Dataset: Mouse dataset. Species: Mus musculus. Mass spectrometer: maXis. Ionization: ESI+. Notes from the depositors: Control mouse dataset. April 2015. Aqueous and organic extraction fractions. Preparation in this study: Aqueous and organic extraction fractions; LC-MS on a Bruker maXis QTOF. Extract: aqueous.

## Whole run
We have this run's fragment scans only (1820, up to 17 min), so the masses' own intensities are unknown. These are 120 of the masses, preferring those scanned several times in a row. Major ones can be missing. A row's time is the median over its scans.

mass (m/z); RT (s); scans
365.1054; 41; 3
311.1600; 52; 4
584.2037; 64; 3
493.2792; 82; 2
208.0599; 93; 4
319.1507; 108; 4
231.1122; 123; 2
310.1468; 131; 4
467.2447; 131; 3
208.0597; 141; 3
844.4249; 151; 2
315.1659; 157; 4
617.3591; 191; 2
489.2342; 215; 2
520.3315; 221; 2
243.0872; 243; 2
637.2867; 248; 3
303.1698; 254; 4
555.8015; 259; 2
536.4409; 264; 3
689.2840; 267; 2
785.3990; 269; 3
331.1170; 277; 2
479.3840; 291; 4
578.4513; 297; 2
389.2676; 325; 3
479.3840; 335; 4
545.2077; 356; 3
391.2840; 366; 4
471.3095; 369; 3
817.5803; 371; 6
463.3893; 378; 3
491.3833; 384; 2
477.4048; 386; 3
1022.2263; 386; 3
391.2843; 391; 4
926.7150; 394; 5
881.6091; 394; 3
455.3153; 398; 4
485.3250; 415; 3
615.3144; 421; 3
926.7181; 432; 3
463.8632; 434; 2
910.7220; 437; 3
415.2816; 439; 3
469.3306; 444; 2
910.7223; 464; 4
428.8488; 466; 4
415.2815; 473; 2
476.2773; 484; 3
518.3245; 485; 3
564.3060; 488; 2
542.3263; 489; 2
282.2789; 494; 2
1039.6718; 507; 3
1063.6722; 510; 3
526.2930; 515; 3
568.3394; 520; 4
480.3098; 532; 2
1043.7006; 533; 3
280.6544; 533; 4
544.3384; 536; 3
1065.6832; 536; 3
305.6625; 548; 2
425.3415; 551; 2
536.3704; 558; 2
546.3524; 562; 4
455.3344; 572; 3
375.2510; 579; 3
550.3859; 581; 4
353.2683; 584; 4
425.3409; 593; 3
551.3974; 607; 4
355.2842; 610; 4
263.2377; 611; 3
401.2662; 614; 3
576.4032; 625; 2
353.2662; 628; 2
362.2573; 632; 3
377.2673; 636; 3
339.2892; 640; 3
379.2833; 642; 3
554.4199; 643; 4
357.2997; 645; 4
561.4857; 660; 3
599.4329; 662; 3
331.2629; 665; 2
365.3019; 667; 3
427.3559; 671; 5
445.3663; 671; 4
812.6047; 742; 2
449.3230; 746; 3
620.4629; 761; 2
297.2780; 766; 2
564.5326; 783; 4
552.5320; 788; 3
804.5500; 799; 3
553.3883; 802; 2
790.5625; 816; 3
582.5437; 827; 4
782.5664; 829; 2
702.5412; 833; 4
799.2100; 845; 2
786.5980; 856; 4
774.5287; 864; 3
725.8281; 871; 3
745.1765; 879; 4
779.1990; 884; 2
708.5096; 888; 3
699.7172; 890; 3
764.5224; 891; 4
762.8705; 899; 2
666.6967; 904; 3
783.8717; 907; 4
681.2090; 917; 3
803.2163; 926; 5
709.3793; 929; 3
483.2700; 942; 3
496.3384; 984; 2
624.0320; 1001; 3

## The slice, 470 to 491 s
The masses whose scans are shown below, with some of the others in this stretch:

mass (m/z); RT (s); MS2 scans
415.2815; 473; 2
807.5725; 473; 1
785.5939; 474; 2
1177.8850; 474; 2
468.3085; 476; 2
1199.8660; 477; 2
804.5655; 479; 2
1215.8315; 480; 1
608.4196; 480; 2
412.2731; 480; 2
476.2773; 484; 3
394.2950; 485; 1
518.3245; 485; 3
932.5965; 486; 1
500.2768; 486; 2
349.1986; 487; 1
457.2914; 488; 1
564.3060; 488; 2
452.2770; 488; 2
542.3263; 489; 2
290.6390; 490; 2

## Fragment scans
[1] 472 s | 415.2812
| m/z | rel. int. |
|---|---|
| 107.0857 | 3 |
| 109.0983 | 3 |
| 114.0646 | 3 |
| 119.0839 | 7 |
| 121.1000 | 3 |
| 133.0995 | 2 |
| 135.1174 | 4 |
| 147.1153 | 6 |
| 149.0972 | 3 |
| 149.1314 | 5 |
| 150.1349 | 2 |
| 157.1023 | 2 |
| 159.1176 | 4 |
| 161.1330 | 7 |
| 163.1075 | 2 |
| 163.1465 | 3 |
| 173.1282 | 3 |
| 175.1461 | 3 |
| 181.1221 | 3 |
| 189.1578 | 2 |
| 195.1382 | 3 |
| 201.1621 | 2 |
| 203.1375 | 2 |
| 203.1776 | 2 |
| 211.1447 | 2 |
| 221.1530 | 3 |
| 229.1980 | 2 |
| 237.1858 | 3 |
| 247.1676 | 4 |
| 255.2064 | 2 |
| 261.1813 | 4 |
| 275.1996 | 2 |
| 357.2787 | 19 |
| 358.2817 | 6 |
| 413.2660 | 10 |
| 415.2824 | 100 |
Assigned ions: 357.2787 C24H37O2+, 247.1676 C16H23O2+, 149.1314 C11H17+, 147.1153 C11H15+. [M+Na]+ of C24H40O4: Deoxycholic acid, CC(CCC(=O)O)C1CCC2C3CCC4CC(O)CCC4(C)C3CC(O)C12C, or an isomer much like it. Class: Steroids and steroid derivatives.
Structure candidates for C24H40O4 [M+Na]+, most likely first: Deoxycholic acid, CC(CCC(=O)O)C1CCC2C3CCC4CC(O)CCC4(C)C3CC(O)C12C: 44%; CC(CCC(=O)O)C1CCC2C3CCC4CC(O)CCC4(C)C3C(O)CC12C: 6%; ChenoDeoxyCholic acid, CC(CCC(=O)O)C1CCC2C3C(O)CC4CC(O)CCC4(C)C3CCC12C: 5%; CC(CCC(=O)O)C1CC(O)C2C3CCC4CC(O)CCC4(C)C3CCC12C: 3%; Avideoxycholic acid, CC(CCC(=O)O)C1C(O)CC2C3CCC4CC(O)CCC4(C)C3CCC21C: 3%; none of these: 39%

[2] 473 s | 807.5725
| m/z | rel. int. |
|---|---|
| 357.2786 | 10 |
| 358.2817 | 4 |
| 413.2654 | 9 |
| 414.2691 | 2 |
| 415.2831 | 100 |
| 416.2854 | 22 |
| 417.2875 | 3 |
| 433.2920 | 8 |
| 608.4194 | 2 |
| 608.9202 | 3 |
Elutes with scan 1, and together they fit one molecule, C24H40O4, as [M+Na]+ there and [2M+Na]+ here. So this ion is probably C48H80NaO8+.

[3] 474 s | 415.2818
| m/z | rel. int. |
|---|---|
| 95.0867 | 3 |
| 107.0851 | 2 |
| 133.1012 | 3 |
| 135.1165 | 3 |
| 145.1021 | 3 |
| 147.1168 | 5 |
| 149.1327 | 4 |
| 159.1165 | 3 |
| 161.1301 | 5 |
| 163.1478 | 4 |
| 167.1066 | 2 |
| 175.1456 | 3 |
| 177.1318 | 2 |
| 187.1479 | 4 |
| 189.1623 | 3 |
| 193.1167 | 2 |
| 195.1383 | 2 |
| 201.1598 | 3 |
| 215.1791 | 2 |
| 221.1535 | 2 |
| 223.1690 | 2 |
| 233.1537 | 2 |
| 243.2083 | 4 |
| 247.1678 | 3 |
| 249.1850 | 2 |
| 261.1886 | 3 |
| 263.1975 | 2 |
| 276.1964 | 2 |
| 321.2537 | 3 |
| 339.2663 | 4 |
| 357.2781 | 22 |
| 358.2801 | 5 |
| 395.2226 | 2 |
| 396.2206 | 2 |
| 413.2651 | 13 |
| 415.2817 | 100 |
Fragments: 357.2781 C24H37O2+, 187.1479 C14H19+, 163.1478 C12H19+, 149.1327 C11H17+, 147.1168 C11H15+, 135.1165 C10H15+. C24H40O4, [M+Na]+: Deoxycholic acid or an isomer (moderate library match). CC(CCC(=O)O)C1CCC2C3CCC4CC(O)CCC4(C)C3CC(O)C12C The spectrum does not separate it from CC(CCC(=O)O)C1CCC2C3CCC4C(O)C(O)CCC4(C)C3CCC12C. Belongs to Steroids and steroid derivatives.

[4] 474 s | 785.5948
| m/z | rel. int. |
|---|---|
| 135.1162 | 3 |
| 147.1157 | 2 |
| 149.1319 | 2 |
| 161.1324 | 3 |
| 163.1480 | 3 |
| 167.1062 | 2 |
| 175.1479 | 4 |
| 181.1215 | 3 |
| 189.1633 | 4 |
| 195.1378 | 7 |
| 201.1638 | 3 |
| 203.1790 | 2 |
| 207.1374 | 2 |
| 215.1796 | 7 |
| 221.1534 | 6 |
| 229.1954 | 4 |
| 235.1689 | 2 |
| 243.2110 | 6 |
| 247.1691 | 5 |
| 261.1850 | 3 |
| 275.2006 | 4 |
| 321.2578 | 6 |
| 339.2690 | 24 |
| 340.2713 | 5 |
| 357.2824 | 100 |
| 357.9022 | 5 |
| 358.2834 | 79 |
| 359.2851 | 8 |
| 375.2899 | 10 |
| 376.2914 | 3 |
Comes out with scan 1, and the two masses fit one molecule, C24H40O4, as [M+Na]+ there and [2M+H]+ here. That would make the ion C48H81O8+.

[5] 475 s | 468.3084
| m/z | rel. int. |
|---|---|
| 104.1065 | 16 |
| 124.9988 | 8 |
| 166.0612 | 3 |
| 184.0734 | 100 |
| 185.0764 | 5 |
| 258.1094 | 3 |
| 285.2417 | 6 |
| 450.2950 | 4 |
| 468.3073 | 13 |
Level 3: LPC 14:0 | C22H46NO7P | [M+H]+.

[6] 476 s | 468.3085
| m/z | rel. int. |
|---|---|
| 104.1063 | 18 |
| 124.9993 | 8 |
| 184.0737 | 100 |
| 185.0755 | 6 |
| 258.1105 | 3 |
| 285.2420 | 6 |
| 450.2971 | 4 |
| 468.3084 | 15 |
Assigned ions: 184.0737 C5H15NO4P+, 124.9993 C2H6O4P+, 104.1063 C5H14NO+. [M+H]+ of LPC 14:0, C22H46NO7P (rule-based lipid annotation).

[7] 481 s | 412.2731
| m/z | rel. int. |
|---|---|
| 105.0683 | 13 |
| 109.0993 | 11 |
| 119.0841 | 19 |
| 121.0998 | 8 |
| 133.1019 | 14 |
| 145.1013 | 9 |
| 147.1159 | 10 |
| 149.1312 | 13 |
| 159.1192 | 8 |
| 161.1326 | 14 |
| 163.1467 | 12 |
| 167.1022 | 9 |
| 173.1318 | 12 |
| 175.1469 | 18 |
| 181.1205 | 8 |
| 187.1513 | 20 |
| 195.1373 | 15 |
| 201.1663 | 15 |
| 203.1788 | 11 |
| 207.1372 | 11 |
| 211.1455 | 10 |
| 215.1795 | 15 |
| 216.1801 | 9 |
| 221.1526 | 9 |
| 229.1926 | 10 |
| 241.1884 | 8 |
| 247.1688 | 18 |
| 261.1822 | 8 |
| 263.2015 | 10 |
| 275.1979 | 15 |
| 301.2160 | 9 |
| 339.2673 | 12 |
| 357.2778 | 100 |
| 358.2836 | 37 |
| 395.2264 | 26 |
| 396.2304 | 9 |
By mass alone: 173.1318 C13H17+, 163.1467 C12H19+, 161.1326 C12H17+, 149.1312 C11H17+, 147.1159 C11H15+. No formula scored well. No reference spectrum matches.

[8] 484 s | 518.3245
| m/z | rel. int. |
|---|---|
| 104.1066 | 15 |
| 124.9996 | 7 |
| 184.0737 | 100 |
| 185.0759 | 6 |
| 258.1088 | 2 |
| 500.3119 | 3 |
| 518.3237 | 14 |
Peaks explained: 124.9996 C2H6O4P+, 104.1066 C5H14NO+. lysophosphatidylcholine; LPC 18:3; C26H48NO7P; [M+H]+.

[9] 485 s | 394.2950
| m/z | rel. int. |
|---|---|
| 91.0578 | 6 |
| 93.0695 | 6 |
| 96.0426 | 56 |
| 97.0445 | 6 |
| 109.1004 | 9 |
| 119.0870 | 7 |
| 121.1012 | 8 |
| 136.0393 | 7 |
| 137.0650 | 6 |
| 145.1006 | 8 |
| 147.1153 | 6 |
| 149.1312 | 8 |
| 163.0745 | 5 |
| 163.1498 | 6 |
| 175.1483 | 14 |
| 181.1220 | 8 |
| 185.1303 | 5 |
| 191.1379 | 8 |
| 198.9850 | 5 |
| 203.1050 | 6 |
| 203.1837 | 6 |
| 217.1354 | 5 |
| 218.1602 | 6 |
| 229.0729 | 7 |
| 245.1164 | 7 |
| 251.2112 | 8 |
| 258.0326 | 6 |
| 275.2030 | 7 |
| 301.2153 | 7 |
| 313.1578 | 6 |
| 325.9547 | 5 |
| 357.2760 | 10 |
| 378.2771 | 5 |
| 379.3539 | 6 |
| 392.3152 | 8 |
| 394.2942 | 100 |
Assigned ions: 175.1483 C13H19+, 109.1004 C8H13+. Best ion formula, uncertain: C23H40NO4+.

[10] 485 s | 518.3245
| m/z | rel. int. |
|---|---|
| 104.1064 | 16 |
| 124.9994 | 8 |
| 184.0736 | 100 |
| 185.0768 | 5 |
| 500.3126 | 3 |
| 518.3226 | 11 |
Fragment formulas: 184.0736 C5H15NO4P+, 124.9994 C2H6O4P+, 104.1064 C5H14NO+. lysophosphatidylcholine; LPC 18:3; C26H48NO7P; [M+H]+.

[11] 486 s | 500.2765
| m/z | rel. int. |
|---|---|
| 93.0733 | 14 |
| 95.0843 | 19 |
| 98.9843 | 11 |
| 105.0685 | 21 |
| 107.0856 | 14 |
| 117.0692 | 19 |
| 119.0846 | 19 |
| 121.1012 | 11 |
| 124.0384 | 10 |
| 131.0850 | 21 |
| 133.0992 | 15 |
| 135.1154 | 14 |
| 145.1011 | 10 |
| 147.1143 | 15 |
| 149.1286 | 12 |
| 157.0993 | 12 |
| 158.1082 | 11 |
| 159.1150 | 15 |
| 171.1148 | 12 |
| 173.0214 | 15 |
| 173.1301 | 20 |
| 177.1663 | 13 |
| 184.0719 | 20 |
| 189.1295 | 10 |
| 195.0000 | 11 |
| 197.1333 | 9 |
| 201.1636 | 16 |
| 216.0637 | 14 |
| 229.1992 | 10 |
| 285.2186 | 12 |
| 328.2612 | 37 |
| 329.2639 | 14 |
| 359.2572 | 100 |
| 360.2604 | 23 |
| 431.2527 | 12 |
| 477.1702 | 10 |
Assigned ions: 359.2572 C23H35O3+, 328.2612 C22H34NO+, 131.0850 C10H11+. Ion formula C25H43NO7P+; adduct and structure open. Class: Glycerophospholipids.

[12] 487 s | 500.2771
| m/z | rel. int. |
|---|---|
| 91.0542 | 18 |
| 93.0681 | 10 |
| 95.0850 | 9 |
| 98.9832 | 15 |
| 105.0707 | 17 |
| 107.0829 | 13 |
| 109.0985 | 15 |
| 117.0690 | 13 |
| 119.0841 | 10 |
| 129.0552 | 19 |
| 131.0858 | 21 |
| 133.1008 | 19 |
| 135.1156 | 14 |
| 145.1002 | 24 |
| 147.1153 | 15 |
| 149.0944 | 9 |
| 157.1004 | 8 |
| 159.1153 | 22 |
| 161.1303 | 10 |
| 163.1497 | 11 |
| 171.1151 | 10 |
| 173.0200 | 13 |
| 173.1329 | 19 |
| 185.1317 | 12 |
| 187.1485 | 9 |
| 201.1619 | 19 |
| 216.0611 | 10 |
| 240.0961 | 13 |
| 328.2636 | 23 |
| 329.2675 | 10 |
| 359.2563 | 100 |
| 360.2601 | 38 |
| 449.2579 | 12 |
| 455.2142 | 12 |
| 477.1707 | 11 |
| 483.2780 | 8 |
Assigned product ions: 359.2563 C23H35O3+, 328.2636 C22H34NO+, 201.1619 C15H21+, 159.1153 C12H15+, 145.1002 C11H13+, 131.0858 C10H11+. Fragments are those of a lysophosphatidylethanolamine. Mass fits LPE 20:5, C25H42NO7P, as [M+H]+.

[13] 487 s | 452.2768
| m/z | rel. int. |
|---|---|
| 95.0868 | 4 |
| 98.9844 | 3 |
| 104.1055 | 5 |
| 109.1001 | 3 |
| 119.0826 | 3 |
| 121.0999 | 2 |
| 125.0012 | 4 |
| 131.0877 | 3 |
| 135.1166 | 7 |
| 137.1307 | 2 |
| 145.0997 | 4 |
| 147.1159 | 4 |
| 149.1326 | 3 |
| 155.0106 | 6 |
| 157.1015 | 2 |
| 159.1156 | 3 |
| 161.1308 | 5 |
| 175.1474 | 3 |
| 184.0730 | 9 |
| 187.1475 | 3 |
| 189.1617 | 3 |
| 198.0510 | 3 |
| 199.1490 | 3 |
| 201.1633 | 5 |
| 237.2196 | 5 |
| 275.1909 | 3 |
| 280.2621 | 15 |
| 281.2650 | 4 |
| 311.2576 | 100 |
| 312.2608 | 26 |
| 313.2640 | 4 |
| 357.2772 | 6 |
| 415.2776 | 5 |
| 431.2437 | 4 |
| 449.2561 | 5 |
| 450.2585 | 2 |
Fragments: 311.2576 C19H35O3+, 280.2621 C18H34NO+, 237.2196 C16H29O+, 184.0730 C5H15NO4P+, 155.0106 C3H8O5P+, 135.1166 C10H15+. Ion formula C21H43NO7P+; adduct and structure open.

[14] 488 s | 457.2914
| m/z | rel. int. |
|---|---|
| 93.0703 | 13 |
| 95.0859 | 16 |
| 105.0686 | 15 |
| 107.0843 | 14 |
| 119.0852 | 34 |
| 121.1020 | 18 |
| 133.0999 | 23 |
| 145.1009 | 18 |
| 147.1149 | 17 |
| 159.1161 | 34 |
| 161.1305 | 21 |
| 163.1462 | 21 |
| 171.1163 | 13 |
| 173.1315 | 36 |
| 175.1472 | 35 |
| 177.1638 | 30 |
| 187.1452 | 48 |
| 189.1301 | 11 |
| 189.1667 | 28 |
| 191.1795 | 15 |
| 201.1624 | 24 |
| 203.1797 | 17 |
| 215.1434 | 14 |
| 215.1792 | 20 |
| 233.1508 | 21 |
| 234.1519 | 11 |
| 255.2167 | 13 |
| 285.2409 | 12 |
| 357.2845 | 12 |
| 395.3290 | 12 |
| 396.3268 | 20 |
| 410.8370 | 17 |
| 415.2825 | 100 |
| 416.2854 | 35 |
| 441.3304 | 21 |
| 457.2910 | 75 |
By mass alone: 173.1315 C13H17+, 159.1161 C12H15+, 145.1009 C11H13+, 133.0999 C10H13+, 119.0852 C9H11+. No formula scored well. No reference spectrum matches.

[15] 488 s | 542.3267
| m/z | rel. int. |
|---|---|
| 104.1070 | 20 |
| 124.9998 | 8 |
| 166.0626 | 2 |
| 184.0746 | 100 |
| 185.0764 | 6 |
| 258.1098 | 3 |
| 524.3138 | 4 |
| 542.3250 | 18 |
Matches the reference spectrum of LPC 20:5: C28H48NO7P, ion [M+H]+. Belongs to lysophosphatidylcholine.

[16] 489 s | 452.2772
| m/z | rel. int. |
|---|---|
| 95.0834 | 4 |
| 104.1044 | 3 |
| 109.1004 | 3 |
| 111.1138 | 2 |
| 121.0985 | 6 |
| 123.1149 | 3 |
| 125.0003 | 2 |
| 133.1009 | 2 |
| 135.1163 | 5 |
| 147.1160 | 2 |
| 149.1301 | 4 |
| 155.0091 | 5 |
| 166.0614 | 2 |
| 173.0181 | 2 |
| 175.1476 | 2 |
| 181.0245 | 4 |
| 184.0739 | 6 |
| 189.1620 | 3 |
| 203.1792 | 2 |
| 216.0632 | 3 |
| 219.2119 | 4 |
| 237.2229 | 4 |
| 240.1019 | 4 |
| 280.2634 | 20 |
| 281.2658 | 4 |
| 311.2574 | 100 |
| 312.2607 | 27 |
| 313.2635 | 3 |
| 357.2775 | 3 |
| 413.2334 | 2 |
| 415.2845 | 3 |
Fragment formulas: 311.2574 C19H35O3+, 280.2634 C18H34NO+, 155.0091 C3H8O5P+, 135.1163 C10H15+. Ion formula C21H43NO7P+; adduct and structure open. Class: Glycerophospholipids.

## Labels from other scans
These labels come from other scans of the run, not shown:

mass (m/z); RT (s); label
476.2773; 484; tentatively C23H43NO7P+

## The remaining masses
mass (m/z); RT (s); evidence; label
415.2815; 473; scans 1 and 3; Deoxycholic acid or an isomer, C24H40O4 [M+Na]+
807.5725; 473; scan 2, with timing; probably [2M+Na]+ of the molecule that gives 415.2815 (Deoxycholic acid or an isomer)
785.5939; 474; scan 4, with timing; probably [2M+H]+ of the molecule that gives 415.2815 (Deoxycholic acid or an isomer)
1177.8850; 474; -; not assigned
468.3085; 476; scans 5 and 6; LPC 14:0, C22H46NO7P [M+H]+
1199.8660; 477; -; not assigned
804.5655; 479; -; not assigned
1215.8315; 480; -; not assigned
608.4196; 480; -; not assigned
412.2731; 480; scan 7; not assigned
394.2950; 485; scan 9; tentatively C23H40NO4+
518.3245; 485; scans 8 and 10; LPC 18:3, C26H48NO7P [M+H]+
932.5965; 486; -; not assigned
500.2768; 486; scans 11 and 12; LPE 20:5, C25H42NO7P [M+H]+
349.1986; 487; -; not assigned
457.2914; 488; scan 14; not assigned
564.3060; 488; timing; probably [M+Na]+ of the molecule that gives 542.3263 (putatively LPC 20:5)
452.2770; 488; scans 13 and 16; C21H43NO7P+
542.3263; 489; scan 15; putatively LPC 20:5, C28H48NO7P [M+H]+
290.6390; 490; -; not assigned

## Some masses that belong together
- At 473 s, 3 masses probably come from one molecule, Deoxycholic acid or an isomer (C24H40O4): 415.2815 [M+Na]+, 785.5939 [2M+H]+ and 807.5725 [2M+Na]+.
- At 489 s, 2 masses probably come from one molecule, putatively LPC 20:5 (C28H48NO7P): 542.3263 [M+H]+ and 564.3060 [M+Na]+.